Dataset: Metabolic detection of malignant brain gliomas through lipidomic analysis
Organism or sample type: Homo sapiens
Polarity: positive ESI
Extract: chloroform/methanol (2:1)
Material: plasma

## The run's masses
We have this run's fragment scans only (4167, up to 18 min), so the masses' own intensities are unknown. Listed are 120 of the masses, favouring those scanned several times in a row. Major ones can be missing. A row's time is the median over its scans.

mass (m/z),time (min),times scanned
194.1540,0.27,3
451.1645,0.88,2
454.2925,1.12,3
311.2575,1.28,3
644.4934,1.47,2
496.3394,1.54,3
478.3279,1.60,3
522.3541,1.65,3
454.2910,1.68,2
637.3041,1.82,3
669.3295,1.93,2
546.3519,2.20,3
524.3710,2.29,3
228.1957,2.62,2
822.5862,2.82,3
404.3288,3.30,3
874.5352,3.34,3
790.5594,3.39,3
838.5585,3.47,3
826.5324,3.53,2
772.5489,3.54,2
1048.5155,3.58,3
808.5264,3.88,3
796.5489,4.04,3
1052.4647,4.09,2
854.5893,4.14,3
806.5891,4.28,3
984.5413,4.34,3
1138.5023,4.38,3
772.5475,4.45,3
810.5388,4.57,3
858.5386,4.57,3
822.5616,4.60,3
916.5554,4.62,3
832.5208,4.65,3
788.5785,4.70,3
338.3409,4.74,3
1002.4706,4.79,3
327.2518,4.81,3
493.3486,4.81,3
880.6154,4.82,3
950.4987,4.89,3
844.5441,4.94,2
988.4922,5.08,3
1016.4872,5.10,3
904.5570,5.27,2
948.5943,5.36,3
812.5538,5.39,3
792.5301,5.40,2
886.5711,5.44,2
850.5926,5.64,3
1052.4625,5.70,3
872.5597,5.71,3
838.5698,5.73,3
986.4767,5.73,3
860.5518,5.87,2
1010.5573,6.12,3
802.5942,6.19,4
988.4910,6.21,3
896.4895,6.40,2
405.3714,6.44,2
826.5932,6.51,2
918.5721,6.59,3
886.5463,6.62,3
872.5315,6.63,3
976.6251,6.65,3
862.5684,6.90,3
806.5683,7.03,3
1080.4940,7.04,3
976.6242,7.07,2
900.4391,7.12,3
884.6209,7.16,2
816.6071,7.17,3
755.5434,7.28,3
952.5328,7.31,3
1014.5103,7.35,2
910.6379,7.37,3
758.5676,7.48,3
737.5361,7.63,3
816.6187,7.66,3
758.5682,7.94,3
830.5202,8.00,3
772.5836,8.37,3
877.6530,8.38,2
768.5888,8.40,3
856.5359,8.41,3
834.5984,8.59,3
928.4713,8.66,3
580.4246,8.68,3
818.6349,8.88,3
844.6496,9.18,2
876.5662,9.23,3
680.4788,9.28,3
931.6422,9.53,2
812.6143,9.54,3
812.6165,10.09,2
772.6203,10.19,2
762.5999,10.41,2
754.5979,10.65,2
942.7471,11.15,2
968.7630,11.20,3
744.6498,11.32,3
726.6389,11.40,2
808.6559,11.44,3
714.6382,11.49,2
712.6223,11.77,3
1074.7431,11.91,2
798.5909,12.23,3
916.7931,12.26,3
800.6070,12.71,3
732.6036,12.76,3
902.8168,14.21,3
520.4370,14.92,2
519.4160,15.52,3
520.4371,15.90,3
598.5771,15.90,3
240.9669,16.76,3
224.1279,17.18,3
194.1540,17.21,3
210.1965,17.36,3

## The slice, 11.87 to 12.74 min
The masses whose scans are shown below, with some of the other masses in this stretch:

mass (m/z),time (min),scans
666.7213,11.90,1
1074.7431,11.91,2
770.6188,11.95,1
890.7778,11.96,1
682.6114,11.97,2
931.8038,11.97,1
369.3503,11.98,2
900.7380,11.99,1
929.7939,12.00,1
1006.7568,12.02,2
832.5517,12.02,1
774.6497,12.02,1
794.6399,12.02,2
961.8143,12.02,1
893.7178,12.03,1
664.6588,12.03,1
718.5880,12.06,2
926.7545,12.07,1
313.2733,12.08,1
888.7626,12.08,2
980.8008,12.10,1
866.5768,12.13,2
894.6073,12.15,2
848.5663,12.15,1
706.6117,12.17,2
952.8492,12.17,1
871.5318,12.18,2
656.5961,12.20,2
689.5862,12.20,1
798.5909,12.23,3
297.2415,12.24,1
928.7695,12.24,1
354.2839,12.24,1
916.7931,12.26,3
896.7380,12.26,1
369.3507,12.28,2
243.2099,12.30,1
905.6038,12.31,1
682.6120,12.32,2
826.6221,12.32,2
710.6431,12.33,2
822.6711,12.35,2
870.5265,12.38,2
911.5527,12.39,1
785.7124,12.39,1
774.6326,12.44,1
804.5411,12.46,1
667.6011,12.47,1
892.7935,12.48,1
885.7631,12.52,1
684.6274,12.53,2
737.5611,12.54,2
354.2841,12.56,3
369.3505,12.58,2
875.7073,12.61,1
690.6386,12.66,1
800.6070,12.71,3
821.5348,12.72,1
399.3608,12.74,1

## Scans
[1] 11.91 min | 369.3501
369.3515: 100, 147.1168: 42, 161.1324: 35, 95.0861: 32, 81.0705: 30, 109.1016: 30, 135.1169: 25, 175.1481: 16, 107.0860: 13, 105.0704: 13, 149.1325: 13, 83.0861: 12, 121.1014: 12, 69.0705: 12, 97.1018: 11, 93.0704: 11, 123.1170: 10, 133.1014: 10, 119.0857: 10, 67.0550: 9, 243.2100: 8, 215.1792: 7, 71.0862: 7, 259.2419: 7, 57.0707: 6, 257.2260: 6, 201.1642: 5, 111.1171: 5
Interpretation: Ion formula C27H45+; adduct and structure open. Possibly formed in the source. Estimated probability 1.00.

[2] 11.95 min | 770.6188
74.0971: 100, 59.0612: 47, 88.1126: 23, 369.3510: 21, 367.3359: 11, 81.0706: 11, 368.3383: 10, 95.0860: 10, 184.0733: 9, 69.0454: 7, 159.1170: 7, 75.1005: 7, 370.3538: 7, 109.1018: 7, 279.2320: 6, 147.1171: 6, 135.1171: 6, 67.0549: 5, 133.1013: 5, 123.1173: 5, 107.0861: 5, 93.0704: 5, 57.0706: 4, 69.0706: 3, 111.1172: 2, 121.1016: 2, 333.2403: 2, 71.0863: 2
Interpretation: Low-mass fragments fit 95.0860 C7H11+, 88.1126 C5H14N+, 81.0706 C6H9+, 74.0971 C4H12N+, 59.0612 C2H7N2+. Formula: undetermined. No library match.

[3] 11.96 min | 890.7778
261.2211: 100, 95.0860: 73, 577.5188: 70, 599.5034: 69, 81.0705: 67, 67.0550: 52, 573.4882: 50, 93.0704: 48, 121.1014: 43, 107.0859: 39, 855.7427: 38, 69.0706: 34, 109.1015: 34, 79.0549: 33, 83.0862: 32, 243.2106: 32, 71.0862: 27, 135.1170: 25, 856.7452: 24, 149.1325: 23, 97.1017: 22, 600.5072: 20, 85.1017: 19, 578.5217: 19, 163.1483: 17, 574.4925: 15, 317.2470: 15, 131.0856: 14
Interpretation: Ion formula C55H104NO7+; adduct and structure open. Estimated probability 0.93. Class: Glycerolipids.

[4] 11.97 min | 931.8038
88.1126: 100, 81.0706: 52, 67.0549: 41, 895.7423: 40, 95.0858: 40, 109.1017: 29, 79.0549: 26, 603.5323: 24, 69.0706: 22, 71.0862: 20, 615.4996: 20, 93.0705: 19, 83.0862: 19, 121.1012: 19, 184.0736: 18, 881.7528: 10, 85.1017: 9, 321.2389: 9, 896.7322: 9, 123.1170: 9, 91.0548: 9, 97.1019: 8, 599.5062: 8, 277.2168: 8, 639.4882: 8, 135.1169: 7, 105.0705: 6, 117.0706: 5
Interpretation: Ion formula C57H107N2O7+; adduct and structure open. Another ion of the same compound would help confirm this. Estimated probability 0.92.

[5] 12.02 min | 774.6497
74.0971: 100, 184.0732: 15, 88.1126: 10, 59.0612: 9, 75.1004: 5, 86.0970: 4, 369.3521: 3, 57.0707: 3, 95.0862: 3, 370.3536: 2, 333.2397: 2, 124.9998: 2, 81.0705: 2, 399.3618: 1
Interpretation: Low-mass fragments fit 88.1126 C5H14N+, 74.0971 C4H12N+, 59.0612 C2H7N2+. Formula: undetermined. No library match.

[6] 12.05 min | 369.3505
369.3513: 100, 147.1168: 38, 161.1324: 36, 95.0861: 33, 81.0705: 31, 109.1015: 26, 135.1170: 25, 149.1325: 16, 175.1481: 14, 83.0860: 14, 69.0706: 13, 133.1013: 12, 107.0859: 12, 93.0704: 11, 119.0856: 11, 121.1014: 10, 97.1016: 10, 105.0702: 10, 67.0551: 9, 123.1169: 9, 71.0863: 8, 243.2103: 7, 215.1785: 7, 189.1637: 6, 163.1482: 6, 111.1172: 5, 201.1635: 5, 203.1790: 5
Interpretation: Ion formula C27H45+; adduct and structure open. Possibly formed in the source. Estimated probability 1.00.

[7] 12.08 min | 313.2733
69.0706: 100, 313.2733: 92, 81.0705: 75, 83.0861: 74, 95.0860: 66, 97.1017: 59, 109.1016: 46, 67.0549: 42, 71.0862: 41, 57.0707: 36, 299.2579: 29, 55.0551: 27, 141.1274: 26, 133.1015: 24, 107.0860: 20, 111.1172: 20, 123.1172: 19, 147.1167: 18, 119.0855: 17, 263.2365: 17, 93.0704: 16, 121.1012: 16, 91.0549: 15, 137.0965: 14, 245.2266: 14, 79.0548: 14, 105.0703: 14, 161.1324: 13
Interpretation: Ion formula C19H37O3+; adduct and structure open. Estimated probability 1.00.

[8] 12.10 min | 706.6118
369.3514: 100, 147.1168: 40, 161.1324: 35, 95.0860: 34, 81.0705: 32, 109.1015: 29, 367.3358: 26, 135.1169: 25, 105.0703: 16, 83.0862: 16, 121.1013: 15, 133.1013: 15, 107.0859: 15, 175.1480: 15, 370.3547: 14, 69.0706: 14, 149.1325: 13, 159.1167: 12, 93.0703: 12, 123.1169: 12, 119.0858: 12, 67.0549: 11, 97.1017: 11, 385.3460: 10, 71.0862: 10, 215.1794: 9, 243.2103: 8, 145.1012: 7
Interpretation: Lipid CE 20:4;O (C47H76O3, [M+NH4]+); chains and positions are not fixed. Estimated probability 0.93.

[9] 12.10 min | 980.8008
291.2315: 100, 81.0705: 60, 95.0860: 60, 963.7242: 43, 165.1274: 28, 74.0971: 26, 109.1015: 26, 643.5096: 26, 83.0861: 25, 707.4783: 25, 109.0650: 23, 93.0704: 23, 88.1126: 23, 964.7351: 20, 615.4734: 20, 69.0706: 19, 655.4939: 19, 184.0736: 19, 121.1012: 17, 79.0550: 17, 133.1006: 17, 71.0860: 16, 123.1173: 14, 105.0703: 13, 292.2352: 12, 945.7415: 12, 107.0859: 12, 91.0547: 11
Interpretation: Low-mass fragments fit 109.1015 C8H13+, 95.0860 C7H11+, 83.0861 C6H11+, 81.0705 C6H9+, 74.0971 C4H12N+. Formula: undetermined. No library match.

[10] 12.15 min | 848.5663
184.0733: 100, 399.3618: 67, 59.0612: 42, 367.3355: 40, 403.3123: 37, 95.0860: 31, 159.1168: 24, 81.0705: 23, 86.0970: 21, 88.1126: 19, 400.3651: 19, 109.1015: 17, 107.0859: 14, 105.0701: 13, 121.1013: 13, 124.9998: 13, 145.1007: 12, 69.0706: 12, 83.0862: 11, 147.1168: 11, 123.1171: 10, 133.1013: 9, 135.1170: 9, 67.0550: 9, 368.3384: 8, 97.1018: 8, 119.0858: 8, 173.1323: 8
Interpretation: Low-mass fragments fit 159.1168 C12H15+, 95.0860 C7H11+, 86.0970 C5H12N+, 81.0705 C6H9+, 59.0612 C2H7N2+. Formula: undetermined. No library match.

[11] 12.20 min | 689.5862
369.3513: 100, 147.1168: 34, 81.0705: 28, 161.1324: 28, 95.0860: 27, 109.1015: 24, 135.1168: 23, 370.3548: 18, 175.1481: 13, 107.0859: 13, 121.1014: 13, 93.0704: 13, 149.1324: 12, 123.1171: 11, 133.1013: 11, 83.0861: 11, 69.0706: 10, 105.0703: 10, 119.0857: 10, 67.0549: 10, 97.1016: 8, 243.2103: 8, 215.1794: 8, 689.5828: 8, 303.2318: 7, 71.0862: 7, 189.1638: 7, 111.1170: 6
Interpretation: Comes out with scan 8, and together they fit one molecule, C47H76O3, as [M+NH4]+ there and [M+H]+ here. Likely the lipid CE 20:4;O (C47H76O3, [M+H]+). Estimated probability 0.77.

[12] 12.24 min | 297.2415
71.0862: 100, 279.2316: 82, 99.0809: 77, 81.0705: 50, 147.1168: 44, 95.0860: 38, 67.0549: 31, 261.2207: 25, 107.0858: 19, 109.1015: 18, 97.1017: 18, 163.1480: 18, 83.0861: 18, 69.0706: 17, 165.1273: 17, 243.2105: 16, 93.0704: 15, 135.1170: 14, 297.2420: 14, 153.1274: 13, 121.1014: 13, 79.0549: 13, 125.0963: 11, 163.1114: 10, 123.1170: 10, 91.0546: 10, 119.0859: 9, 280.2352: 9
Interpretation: Ion formula C18H33O3+; adduct and structure open. Estimated probability 1.00.

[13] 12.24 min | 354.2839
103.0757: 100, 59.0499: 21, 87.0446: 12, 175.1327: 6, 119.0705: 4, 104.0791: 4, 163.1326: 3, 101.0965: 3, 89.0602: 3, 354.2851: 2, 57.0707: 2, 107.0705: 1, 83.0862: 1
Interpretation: Ion C17H40NO6+, likely [M+NH4]+ of C17H36O6; structure open. Estimated probability 0.95.
Candidates for C17H36O6 [M+NH4]+, with the chance of each:
- 0.42 CCCCOCCOCCOCOCCOCCOCCCC
- 0.58 not listed

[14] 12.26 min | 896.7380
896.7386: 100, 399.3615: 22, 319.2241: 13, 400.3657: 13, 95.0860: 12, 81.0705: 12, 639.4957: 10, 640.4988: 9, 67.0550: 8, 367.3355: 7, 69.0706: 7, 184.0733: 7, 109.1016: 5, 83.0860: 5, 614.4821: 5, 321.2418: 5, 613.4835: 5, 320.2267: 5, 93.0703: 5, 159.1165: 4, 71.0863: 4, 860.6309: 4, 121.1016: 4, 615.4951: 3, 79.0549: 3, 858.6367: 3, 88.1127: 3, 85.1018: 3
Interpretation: Low-mass fragments fit 109.1016 C8H13+, 95.0860 C7H11+, 81.0705 C6H9+, 69.0706 C5H9+, 67.0550 C5H7+. Formula: undetermined. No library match.

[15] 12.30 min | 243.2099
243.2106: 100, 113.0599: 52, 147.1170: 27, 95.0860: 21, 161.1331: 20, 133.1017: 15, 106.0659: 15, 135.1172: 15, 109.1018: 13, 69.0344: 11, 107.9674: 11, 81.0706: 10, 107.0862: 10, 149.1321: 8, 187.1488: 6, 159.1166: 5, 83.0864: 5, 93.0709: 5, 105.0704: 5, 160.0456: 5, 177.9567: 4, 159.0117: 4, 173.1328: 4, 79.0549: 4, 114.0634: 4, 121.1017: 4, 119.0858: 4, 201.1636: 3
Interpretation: Precursor loses C4H8 to 187.1488. Ion formula C18H27+; adduct and structure open. Estimated probability 0.93.
Candidates, with the chance of each:
- 0.26 CC12CC=C3C4=C(CCCC4)CCC3C1CCC2 as [M+H]+
- 0.07 CC12CCC3C4CCCC=C4CCC3C1CCC2O as [M+H-H2O]+
- 0.67 not listed

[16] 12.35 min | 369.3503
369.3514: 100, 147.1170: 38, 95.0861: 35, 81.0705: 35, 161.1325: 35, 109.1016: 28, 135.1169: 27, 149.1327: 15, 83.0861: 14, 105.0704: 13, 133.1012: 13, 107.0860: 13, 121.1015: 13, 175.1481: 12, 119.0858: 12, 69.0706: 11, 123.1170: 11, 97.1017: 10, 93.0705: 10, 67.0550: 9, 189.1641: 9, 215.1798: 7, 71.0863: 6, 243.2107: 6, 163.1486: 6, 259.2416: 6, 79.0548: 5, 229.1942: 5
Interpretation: Ion formula C27H45+; adduct and structure open. Possibly formed in the source. Estimated probability 1.00.

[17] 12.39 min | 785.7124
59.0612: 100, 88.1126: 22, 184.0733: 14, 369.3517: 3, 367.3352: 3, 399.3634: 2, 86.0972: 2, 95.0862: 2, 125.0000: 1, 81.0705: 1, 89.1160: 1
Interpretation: Low-mass fragments fit 88.1126 C5H14N+, 59.0612 C2H7N2+. Formula: undetermined. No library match.

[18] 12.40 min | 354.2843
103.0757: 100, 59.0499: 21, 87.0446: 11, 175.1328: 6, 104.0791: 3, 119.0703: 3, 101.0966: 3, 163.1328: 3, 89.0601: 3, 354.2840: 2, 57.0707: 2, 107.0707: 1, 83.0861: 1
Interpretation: Ion C17H40NO6+, likely [M+NH4]+ of C17H36O6; structure open. Estimated probability 0.95.
Candidates for C17H36O6 [M+NH4]+, with the chance of each:
- 0.42 CCCCOCCOCCOCOCCOCCOCCCC
- 0.58 not listed

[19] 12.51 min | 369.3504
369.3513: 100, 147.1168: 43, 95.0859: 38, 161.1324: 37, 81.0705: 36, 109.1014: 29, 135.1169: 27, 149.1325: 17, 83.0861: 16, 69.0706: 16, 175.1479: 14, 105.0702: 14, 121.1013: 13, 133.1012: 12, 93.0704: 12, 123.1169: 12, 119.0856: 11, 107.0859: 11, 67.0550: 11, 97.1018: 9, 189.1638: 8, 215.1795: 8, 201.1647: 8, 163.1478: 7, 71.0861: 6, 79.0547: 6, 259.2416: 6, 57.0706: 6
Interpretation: Ion formula C27H45+; adduct and structure open. Possibly formed in the source. Estimated probability 1.00.

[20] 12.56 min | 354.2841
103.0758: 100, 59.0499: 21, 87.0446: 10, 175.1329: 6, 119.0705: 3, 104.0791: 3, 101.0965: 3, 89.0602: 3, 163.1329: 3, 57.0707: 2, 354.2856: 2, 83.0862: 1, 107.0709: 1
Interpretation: Ion C17H40NO6+, likely [M+NH4]+ of C17H36O6; structure open. Estimated probability 0.95. Class: Organooxygen compounds.
Candidates for C17H36O6 [M+NH4]+, with the chance of each:
- 0.42 CCCCOCCOCCOCOCCOCCOCCCC
- 0.58 not listed

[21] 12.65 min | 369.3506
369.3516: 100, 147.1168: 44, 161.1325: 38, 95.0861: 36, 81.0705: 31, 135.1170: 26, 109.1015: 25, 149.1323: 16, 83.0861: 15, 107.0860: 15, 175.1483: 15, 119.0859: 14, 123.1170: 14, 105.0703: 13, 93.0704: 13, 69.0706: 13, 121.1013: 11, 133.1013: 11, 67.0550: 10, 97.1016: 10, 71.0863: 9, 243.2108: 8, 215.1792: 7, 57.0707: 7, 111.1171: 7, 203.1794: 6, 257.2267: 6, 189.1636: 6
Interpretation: Ion formula C27H45+; adduct and structure open. Estimated probability 1.00. Class: Steroids and steroid derivatives. Possibly formed in the source.

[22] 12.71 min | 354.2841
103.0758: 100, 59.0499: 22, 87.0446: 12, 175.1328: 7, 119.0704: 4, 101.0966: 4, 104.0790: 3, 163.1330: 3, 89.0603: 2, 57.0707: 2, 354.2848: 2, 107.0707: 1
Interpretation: Ion C17H40NO6+, likely [M+NH4]+ of C17H36O6; structure open. Estimated probability 0.95.
Candidates for C17H36O6 [M+NH4]+, with the chance of each:
- 0.42 CCCCOCCOCCOCOCCOCCOCCCC
- 0.58 not listed

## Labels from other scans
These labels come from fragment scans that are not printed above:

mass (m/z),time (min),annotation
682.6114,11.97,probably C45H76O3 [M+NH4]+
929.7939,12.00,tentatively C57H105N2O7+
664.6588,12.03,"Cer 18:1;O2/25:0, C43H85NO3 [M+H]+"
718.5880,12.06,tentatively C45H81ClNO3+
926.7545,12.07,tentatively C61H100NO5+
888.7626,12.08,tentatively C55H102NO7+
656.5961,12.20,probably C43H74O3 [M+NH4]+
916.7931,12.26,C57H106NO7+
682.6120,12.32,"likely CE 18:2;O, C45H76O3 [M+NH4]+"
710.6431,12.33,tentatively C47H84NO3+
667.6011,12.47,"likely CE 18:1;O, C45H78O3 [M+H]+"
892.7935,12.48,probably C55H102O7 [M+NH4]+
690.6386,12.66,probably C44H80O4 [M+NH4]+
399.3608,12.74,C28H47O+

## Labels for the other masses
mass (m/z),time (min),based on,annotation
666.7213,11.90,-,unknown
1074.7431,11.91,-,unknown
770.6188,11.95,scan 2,unknown
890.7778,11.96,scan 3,C55H104NO7+
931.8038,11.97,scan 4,probably C57H107N2O7+
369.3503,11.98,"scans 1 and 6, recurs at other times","C27H45+ (perhaps background, or a peak's tail)"
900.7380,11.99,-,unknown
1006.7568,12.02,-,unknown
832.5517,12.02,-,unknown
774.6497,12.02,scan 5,unknown
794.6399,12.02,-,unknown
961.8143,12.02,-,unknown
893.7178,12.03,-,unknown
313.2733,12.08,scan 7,C19H37O3+
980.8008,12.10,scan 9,unknown
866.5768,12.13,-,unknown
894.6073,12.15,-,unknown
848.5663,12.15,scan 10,unknown
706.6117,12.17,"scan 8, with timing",probably [M+NH4]+ of the molecule that gives 689.5862 (likely CE 20:4;O)
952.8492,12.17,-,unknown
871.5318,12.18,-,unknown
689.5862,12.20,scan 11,"likely CE 20:4;O, C47H76O3 [M+H]+"
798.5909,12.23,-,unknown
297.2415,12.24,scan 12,C18H33O3+
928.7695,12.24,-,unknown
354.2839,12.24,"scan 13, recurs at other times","probably C17H36O6 [M+NH4]+ (perhaps background, or a peak's tail)"
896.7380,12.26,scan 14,unknown
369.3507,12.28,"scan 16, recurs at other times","C27H45+ (perhaps background, or a peak's tail)"
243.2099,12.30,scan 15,C18H27+
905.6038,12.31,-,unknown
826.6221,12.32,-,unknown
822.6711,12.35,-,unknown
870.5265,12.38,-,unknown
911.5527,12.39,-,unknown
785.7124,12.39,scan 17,unknown
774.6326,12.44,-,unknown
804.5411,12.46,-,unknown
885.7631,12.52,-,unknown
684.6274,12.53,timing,probably [M+NH4]+ of the molecule that gives 667.6011 (likely CE 18:1;O)
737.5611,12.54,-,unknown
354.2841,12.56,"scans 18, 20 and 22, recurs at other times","probably C17H36O6 [M+NH4]+ (perhaps background, or a peak's tail)"
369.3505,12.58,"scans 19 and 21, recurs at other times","C27H45+ (perhaps background, or a peak's tail)"
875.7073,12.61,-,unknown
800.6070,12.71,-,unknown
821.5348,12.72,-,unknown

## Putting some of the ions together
- At 12.20 min, 2 masses probably come from one molecule, likely CE 20:4;O (C47H76O3): 689.5862 [M+H]+ and 706.6117 [M+NH4]+.
- At 12.47 min, 2 masses probably come from one molecule, likely CE 18:1;O (C45H78O3): 667.6011 [M+H]+ and 684.6274 [M+NH4]+.